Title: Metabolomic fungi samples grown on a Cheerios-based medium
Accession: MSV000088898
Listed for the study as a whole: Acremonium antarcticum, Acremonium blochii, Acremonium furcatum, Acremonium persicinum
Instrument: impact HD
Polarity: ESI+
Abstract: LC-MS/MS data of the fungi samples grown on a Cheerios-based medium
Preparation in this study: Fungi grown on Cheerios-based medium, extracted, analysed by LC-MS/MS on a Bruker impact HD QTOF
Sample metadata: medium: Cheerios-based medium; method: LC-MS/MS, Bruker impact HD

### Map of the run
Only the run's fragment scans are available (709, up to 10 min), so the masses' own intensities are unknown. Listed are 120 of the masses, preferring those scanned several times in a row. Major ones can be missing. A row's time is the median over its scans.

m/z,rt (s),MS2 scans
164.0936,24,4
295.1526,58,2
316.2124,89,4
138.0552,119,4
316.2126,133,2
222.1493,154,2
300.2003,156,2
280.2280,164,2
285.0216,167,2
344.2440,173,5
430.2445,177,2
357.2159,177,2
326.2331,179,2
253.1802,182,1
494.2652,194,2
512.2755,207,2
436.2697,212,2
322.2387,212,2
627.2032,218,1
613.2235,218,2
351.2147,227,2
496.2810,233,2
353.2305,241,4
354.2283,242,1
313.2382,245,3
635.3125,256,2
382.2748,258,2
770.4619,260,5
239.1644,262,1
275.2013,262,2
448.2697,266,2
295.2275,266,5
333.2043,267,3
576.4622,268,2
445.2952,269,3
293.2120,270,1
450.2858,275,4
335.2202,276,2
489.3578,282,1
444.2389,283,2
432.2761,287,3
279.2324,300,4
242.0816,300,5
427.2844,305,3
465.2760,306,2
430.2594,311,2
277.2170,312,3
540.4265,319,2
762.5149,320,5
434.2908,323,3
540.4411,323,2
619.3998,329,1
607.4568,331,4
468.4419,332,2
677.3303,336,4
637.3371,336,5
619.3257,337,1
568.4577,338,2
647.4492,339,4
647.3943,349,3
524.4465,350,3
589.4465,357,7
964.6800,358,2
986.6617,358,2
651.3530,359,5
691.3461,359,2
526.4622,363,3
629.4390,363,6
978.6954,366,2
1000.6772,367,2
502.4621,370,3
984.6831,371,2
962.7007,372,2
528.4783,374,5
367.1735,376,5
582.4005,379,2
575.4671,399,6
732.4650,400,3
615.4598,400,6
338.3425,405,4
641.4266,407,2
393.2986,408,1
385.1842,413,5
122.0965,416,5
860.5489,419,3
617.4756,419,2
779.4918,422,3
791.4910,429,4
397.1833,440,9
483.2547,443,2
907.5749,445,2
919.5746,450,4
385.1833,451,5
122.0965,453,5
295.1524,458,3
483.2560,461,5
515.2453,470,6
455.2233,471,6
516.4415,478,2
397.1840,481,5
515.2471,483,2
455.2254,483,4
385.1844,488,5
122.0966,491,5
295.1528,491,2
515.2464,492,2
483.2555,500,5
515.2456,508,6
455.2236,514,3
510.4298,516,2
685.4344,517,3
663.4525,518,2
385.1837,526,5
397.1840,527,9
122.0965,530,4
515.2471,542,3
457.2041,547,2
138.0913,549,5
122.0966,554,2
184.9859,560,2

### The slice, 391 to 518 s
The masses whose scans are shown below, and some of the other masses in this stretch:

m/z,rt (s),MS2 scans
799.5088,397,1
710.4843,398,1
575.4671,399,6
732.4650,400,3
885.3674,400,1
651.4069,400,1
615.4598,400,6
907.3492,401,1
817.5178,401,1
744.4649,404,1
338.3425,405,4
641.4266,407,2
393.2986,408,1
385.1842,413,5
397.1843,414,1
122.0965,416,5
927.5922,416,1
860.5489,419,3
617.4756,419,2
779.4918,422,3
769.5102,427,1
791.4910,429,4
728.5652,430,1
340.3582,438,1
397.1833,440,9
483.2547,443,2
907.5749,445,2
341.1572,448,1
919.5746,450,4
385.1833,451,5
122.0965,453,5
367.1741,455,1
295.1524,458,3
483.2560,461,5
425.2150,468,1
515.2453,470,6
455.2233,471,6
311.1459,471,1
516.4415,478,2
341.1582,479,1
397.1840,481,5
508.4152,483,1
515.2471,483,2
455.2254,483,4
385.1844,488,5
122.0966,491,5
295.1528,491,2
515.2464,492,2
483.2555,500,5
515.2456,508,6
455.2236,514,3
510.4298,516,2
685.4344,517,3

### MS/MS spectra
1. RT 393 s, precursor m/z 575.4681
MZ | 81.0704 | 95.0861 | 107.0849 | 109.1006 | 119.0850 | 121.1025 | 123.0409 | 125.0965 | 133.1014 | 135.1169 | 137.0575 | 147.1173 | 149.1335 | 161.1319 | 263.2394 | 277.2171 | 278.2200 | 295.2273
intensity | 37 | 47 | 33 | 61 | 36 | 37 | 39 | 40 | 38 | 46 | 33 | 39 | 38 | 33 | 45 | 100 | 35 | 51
Best ion formula, uncertain: C36H63O5+. (p = 0.78).
Assigned peaks: 295.2273 C18H31O3+; 277.2171 C18H29O2+; 161.1319 C12H17+; 149.1335 C11H17+; 147.1173 C11H15+; 135.1169 C10H15+; 133.1014 C10H13+; 125.0965 C8H13O+; 119.0850 C9H11+; 109.1006 C8H13+; 107.0849 C8H11+; 95.0861 C7H11+; 81.0704 C6H9+

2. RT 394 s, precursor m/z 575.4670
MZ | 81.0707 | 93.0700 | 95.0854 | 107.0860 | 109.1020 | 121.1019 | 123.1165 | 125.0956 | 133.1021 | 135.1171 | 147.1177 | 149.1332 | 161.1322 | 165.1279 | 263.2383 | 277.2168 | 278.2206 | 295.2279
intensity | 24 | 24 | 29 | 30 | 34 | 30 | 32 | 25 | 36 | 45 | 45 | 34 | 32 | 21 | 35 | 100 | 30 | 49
Best ion formula, uncertain: C36H63O5+. A better scan would help confirm this. (p = 0.76).
Assigned peaks: 295.2279 C18H31O3+; 277.2168 C18H29O2+; 263.2383 C18H31O+; 165.1279 C11H17O+; 161.1322 C12H17+; 149.1332 C11H17+; 147.1177 C11H15+; 135.1171 C10H15+; 133.1021 C10H13+; 125.0956 C8H13O+; 123.1165 C9H15+; 121.1019 C9H13+; 109.1020 C8H13+; 107.0860 C8H11+; 95.0854 C7H11+; 93.0700 C7H9+; 81.0707 C6H9+

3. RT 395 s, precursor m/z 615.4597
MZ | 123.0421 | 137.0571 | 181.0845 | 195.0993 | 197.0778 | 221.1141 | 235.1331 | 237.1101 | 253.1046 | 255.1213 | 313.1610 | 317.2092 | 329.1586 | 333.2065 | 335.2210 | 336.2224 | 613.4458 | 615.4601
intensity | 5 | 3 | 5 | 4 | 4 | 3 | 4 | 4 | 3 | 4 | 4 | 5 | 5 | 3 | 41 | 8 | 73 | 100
Best ion formula, uncertain: C36H64NaO6+.

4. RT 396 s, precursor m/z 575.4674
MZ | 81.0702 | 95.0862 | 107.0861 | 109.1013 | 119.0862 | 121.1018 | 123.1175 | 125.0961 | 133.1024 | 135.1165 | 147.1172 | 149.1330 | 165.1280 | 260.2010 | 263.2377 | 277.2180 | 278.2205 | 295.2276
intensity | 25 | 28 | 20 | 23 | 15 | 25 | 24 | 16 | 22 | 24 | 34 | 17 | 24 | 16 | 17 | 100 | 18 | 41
Best ion formula, uncertain: C36H63O5+. A better scan would help confirm this. (p = 0.76).
Assigned peaks: 295.2276 C18H31O3+; 263.2377 C18H31O+; 165.1280 C11H17O+; 149.1330 C11H17+; 147.1172 C11H15+; 135.1165 C10H15+; 133.1024 C10H13+; 125.0961 C8H13O+; 123.1175 C9H15+; 121.1018 C9H13+; 119.0862 C9H11+; 109.1013 C8H13+; 107.0861 C8H11+; 95.0862 C7H11+; 81.0702 C6H9+

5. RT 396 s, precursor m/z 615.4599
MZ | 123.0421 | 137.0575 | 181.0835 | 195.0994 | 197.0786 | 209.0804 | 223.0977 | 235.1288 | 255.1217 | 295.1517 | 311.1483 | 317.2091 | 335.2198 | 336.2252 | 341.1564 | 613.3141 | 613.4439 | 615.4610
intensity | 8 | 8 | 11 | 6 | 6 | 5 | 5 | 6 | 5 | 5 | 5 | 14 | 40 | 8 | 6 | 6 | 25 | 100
Best ion formula, uncertain: C36H64NaO6+. (p = 0.79).
Assigned peaks: 615.4610 C36H64NaO6+ (precursor); 335.2198 C18H32NaO4+; 317.2091 C18H30NaO3+; 295.1517 C14H24NaO5+; 255.1217 C11H20NaO5+; 223.0977 C12H15O4+; 209.0804 C11H13O4+; 197.0786 C8H14NaO4+; 195.0994 C9H16NaO3+; 181.0835 C8H14NaO3+; 137.0575 C6H10NaO2+

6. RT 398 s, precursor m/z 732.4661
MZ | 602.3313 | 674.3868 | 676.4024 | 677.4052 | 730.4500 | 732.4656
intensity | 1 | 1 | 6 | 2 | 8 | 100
Ranked ion formulas (unconfirmed): C39H67NNaO10+, score 0.20. Neutral losses: C4H8 to 676.4024.

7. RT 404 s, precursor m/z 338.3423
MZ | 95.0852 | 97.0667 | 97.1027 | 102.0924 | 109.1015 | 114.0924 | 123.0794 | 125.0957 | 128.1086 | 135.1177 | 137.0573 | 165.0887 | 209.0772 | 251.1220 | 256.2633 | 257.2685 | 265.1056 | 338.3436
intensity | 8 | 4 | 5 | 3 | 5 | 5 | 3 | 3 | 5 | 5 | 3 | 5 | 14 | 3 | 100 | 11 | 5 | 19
C22H44NO+; most likely C22H43NO as [M+H]+. No structure assigned. A better scan would help confirm this. (p = 0.93).
Assigned peaks: 338.3436 C22H44NO+ (precursor); 256.2633 C16H34NO+; 135.1177 C10H15+; 114.0924 C6H12NO+; 109.1015 C8H13+; 95.0852 C7H11+

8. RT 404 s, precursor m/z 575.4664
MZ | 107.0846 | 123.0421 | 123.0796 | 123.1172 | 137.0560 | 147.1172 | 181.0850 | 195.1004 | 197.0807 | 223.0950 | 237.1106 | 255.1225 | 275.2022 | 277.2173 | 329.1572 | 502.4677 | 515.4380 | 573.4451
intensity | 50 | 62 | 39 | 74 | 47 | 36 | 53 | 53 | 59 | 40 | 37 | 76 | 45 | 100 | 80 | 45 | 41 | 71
Best ion formula, uncertain: C36H63O5+. A better scan would help confirm this.

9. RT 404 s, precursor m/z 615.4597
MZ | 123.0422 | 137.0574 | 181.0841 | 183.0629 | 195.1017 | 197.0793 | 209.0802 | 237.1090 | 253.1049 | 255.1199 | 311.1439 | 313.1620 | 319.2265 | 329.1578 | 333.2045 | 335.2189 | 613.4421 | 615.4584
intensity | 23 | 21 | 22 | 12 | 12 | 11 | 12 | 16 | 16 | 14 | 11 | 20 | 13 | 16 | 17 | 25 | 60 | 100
Best ion formula, uncertain: C36H64NaO6+. A better scan would help confirm this. (p = 0.85).
Assigned peaks: 615.4584 C36H64NaO6+ (precursor); 335.2189 C18H32NaO4+; 333.2045 C18H30NaO4+; 319.2265 C20H31O3+; 313.1620 C14H26NaO6+; 255.1199 C11H20NaO5+; 253.1049 C11H18NaO5+; 237.1090 C11H18NaO4+; 209.0802 C11H13O4+; 197.0793 C8H14NaO4+; 195.1017 C11H15O3+; 183.0629 C7H12NaO4+; 181.0841 C8H14NaO3+; 137.0574 C6H10NaO2+

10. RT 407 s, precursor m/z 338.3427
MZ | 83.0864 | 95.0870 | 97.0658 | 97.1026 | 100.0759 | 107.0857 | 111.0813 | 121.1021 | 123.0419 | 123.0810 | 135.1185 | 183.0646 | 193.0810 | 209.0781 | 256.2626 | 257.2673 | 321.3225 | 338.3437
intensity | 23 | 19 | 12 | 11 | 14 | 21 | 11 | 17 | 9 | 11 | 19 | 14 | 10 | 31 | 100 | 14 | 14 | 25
Composition C22H44NO+; not identified further. A better scan would help confirm this.

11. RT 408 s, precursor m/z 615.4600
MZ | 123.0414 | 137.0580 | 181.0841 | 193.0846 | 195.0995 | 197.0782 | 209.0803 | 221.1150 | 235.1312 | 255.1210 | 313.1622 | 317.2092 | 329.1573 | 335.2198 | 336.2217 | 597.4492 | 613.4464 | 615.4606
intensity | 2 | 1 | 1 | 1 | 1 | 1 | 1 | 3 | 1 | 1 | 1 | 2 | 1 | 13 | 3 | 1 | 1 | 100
Best ion formula, uncertain: C36H64NaO6+. (p = 0.87).
Assigned peaks: 615.4606 C36H64NaO6+ (precursor); 597.4492 C36H62NaO5+; 335.2198 C18H32NaO4+; 317.2092 C18H30NaO3+; 313.1622 C14H26NaO6+; 255.1210 C11H20NaO5+; 235.1312 C12H20NaO3+; 221.1150 C11H18NaO3+; 209.0803 C11H13O4+; 197.0782 C8H14NaO4+; 195.0995 C9H16NaO3+; 193.0846 C9H14NaO3+; 181.0841 C8H14NaO3+; 137.0580 C6H10NaO2+

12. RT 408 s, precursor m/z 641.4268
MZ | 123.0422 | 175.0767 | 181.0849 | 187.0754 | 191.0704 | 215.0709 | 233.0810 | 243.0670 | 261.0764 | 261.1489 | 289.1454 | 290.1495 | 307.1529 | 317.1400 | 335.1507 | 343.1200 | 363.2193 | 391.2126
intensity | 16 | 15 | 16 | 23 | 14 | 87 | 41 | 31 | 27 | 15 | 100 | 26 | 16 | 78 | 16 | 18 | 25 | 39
Best ion formula, uncertain: C35H61O10+. This ion alone may not settle the call.

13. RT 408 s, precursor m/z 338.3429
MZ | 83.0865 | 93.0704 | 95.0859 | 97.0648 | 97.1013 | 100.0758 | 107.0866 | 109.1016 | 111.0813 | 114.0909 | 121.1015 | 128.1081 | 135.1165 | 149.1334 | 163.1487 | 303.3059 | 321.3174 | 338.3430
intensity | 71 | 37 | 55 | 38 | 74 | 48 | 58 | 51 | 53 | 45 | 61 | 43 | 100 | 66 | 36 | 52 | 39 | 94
C22H44NO+; most likely C22H43NO as [M+H]+. No structure assigned. (p = 0.97). Likely class: Fatty Acyls.
Assigned peaks: 338.3430 C22H44NO+ (precursor); 303.3059 C22H39+; 163.1487 C12H19+; 149.1334 C11H17+; 135.1165 C10H15+; 128.1081 C7H14NO+; 121.1015 C9H13+; 114.0909 C6H12NO+; 111.0813 C7H11O+; 109.1016 C8H13+; 107.0866 C8H11+; 100.0758 C5H10NO+; 97.1013 C7H13+; 97.0648 C6H9O+; 95.0859 C7H11+; 93.0704 C7H9+; 83.0865 C6H11+

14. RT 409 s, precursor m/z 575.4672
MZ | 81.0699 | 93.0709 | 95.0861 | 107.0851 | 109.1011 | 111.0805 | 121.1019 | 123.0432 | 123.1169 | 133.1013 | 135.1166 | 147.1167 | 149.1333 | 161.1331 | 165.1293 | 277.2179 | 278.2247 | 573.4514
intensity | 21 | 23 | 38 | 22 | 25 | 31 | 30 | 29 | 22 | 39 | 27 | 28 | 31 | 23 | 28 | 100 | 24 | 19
Best ion formula, uncertain: C36H63O5+. (p = 0.55).
Assigned peaks: 278.2247 C18H30O2+•; 277.2179 C18H29O2+; 161.1331 C12H17+; 149.1333 C11H17+; 147.1167 C11H15+; 135.1166 C10H15+; 133.1013 C10H13+; 123.1169 C9H15+; 121.1019 C9H13+; 111.0805 C7H11O+; 109.1011 C8H13+; 107.0851 C8H11+; 95.0861 C7H11+; 93.0709 C7H9+; 81.0699 C6H9+

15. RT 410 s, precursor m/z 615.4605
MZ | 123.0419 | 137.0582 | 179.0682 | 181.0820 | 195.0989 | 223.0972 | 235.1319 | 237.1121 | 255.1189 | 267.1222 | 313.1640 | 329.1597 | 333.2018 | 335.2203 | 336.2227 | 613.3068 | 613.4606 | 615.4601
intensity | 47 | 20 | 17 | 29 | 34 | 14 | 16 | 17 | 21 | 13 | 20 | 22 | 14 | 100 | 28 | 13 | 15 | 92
Best ion formula, uncertain: C36H64NaO6+. (p = 0.80).
Assigned peaks: 615.4601 C36H64NaO6+ (precursor); 335.2203 C18H32NaO4+; 267.1222 C14H19O5+; 237.1121 C13H17O4+; 235.1319 C12H20NaO3+; 223.0972 C12H15O4+; 195.0989 C9H16NaO3+; 179.0682 C8H12NaO3+; 137.0582 C6H10NaO2+

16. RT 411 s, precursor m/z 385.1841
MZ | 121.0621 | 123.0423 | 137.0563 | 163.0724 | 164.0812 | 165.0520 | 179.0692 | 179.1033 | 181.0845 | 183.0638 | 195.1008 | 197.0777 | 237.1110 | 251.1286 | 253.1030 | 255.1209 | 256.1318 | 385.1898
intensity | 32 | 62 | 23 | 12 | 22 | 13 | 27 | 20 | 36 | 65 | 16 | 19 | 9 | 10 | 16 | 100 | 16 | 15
Best ion formula, uncertain: C17H30NaO8+. (p = 0.60).
Assigned peaks: 256.1318 C13H20O5+•; 255.1209 C11H20NaO5+; 251.1286 C14H19O4+; 237.1110 C11H18NaO4+; 183.0638 C7H12NaO4+; 181.0845 C8H14NaO3+; 165.0520 C7H10NaO3+; 163.0724 C8H12NaO2+; 121.0621 C6H10NaO+

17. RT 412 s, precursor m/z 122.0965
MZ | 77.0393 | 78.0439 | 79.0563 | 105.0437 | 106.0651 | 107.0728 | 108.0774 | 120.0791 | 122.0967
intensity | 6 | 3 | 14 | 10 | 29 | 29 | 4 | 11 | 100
C8H12N+; most likely C8H11N as [M+H]+. No structure assigned. A better scan would help confirm this. (p = 0.83).
Assigned peaks: 122.0967 C8H12N+ (precursor); 107.0728 C7H9N+•; 106.0651 C7H8N+; 77.0393 C6H5+
Chance of each structure for C8H11N [M+H]+: 2,4,6-Trimethylpyridine, Cc1cc(C)nc(C)c1 (0.17); 3,5-Xylidine, Cc1cc(C)cc(N)c1 (0.03); 2,3-Xylidine, Cc1cccc(N)c1C (0.03); 2,4-Dimethylaniline, Cc1ccc(N)c(C)c1 (0.03); not listed (0.74)

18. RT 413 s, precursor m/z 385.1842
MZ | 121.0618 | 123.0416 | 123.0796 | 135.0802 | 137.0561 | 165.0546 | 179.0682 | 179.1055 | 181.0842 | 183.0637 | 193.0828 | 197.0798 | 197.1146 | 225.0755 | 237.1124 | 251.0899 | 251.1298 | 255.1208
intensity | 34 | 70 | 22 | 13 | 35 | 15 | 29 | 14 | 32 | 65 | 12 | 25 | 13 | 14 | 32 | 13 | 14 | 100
Best ion formula, uncertain: C17H30NaO8+. (p = 0.60).
Assigned peaks: 255.1208 C11H20NaO5+; 251.0899 C11H16NaO5+; 197.1146 C9H18NaO3+; 183.0637 C7H12NaO4+; 181.0842 C8H14NaO3+; 179.0682 C8H12NaO3+; 165.0546 C9H9O3+; 135.0802 C9H11O+; 121.0618 C6H10NaO+

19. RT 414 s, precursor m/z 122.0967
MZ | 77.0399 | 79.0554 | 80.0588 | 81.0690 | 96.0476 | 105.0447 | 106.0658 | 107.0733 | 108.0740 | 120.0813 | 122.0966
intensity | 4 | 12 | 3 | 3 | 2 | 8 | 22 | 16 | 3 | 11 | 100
C8H12N+; most likely C8H11N as [M+H]+. No structure assigned. (p = 0.93). Likely class: Pyridines and derivatives. A better scan would help confirm this.
Assigned peaks: 122.0966 C8H12N+ (precursor); 107.0733 C7H9N+•; 106.0658 C7H8N+; 81.0690 C6H9+
Chance of each structure for C8H11N [M+H]+: 2,4,6-Trimethylpyridine, Cc1cc(C)nc(C)c1 (0.35); 2,3,6-trimethylpyridine, Cc1ccc(C)c(C)n1 (0.04); not listed (0.61)

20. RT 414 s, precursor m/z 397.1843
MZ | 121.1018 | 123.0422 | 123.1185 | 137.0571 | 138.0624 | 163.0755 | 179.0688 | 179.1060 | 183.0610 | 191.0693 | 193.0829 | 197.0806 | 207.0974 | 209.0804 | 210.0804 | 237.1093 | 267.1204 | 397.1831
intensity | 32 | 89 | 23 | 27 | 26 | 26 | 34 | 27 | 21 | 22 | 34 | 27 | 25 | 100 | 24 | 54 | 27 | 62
Best ion formula, uncertain: C18H30NaO8+. (p = 0.53).
Assigned peaks: 397.1831 C18H30NaO8+ (precursor); 267.1204 C12H20NaO5+; 237.1093 C11H18NaO4+; 209.0804 C11H13O4+; 197.0806 C10H13O4+; 193.0829 C9H14NaO3+; 179.1060 C11H15O2+; 179.0688 C8H12NaO3+; 163.0755 C10H11O2+; 137.0571 C6H10NaO2+; 121.1018 C9H13+

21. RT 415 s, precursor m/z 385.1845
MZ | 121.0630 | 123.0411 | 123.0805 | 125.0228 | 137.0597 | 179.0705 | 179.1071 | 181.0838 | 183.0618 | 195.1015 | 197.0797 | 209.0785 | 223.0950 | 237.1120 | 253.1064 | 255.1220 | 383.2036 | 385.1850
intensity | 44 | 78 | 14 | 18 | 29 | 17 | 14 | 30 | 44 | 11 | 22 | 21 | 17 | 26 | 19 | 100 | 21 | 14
Not annotated.

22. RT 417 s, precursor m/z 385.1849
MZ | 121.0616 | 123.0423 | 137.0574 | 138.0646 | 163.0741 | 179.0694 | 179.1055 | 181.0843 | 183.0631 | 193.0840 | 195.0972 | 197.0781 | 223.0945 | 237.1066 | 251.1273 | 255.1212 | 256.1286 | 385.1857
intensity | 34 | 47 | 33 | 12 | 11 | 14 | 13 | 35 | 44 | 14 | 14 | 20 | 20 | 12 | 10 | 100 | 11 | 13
Best ion formula, uncertain: C17H30NaO8+. (p = 0.60).
Assigned peaks: 385.1857 C17H30NaO8+ (precursor); 255.1212 C11H20NaO5+; 251.1273 C14H19O4+; 223.0945 C10H16NaO4+; 197.0781 C8H14NaO4+; 193.0840 C9H14NaO3+; 183.0631 C7H12NaO4+; 181.0843 C8H14NaO3+; 179.1055 C9H16NaO2+; 163.0741 C8H12NaO2+; 137.0574 C6H10NaO2+

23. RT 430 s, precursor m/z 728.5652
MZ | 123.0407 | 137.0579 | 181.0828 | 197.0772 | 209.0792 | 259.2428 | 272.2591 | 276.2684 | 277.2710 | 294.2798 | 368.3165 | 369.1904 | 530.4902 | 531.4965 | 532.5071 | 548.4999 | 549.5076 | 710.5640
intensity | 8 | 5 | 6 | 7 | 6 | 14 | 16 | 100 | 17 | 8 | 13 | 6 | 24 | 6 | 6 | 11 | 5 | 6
C41H78NO9+; most likely C41H77NO9 as [M+H]+. No structure assigned. (p = 0.91). Likely class: Sphingolipids.
Assigned peaks: 532.5071 C35H66NO2+; 369.1904 C19H29O7+; 368.3165 C22H42NO3+; 294.2798 C19H36NO+; 276.2684 C19H34N+; 272.2591 C16H34NO2+; 259.2428 C19H31+

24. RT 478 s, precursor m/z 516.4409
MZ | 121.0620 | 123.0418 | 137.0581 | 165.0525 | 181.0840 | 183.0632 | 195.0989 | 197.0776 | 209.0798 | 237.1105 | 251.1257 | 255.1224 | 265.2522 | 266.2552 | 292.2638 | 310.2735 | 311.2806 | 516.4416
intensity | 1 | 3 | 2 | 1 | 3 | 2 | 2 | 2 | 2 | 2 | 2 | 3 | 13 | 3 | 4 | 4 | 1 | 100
Unknown.

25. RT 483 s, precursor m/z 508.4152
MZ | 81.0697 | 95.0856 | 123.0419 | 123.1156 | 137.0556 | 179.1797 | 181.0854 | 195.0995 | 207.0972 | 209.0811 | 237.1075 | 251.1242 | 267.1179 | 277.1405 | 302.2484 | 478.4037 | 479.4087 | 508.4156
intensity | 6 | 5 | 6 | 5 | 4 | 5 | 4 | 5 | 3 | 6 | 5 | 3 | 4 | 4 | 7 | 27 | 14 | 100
Neutral losses: CH2O to 478.4037. Fragments with one fitting formula: 95.0856 C7H11+, 81.0697 C6H9+.

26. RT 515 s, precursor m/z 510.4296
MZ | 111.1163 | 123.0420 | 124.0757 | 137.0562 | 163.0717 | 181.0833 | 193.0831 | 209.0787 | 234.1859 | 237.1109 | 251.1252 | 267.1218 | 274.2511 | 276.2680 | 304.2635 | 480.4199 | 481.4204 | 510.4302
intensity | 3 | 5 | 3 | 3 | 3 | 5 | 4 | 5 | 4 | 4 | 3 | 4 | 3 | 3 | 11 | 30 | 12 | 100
Neutral losses: CH2O to 480.4199. Fragments with one fitting formula: 111.1163 C8H15+.

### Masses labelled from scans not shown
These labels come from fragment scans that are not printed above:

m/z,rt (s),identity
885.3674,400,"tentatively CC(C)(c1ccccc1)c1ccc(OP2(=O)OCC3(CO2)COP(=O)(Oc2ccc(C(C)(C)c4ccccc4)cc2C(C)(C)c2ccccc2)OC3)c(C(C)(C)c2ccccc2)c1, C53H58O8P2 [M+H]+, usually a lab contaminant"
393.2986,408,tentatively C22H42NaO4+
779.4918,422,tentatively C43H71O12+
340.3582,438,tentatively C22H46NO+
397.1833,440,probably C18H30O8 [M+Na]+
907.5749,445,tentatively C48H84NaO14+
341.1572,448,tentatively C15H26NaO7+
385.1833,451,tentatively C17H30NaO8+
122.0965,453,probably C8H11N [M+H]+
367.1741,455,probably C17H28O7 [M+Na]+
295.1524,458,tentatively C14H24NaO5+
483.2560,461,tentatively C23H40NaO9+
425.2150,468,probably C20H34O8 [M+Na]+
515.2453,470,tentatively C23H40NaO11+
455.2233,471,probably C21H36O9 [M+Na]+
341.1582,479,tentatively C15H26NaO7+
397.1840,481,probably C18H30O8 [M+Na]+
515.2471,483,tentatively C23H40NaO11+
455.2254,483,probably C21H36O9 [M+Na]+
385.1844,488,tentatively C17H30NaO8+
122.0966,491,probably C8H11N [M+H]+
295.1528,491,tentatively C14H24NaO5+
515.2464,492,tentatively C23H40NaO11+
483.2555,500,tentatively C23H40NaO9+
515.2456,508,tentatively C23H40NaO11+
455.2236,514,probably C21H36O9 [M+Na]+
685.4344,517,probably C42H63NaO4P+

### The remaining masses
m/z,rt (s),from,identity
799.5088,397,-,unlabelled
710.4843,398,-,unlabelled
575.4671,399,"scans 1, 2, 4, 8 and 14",tentatively C36H63O5+
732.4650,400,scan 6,unlabelled
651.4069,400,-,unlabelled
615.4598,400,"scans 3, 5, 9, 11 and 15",tentatively C36H64NaO6+
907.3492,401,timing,"probably [M+Na]+ of the molecule that gives 885.3674 (C53H58O8P2), usually a lab contaminant"
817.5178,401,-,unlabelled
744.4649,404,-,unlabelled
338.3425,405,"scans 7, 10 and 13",probably C22H43NO [M+H]+
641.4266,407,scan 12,tentatively C35H61O10+
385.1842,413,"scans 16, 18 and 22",tentatively C17H30NaO8+
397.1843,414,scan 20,tentatively C18H30NaO8+
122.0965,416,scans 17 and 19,probably C8H11N [M+H]+
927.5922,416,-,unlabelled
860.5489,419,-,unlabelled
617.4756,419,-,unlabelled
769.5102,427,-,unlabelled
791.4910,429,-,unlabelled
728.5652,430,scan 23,probably C41H77NO9 [M+H]+
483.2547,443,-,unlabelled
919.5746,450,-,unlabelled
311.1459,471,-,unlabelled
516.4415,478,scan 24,unlabelled
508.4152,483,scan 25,unlabelled
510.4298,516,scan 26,unlabelled

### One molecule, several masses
- At 400 s, 2 masses probably come from one molecule, tentatively CC(C)(c1ccccc1)c1ccc(OP2(=O)OCC3(CO2)COP(=O)(Oc2ccc(C(C)(C)c4ccccc4)cc2C(C)(C)c2ccccc2)OC3)c(C(C)(C)c2ccccc2)c1 (C53H58O8P2), usually a lab contaminant: 885.3674 [M+H]+ and 907.3492 [M+Na]+.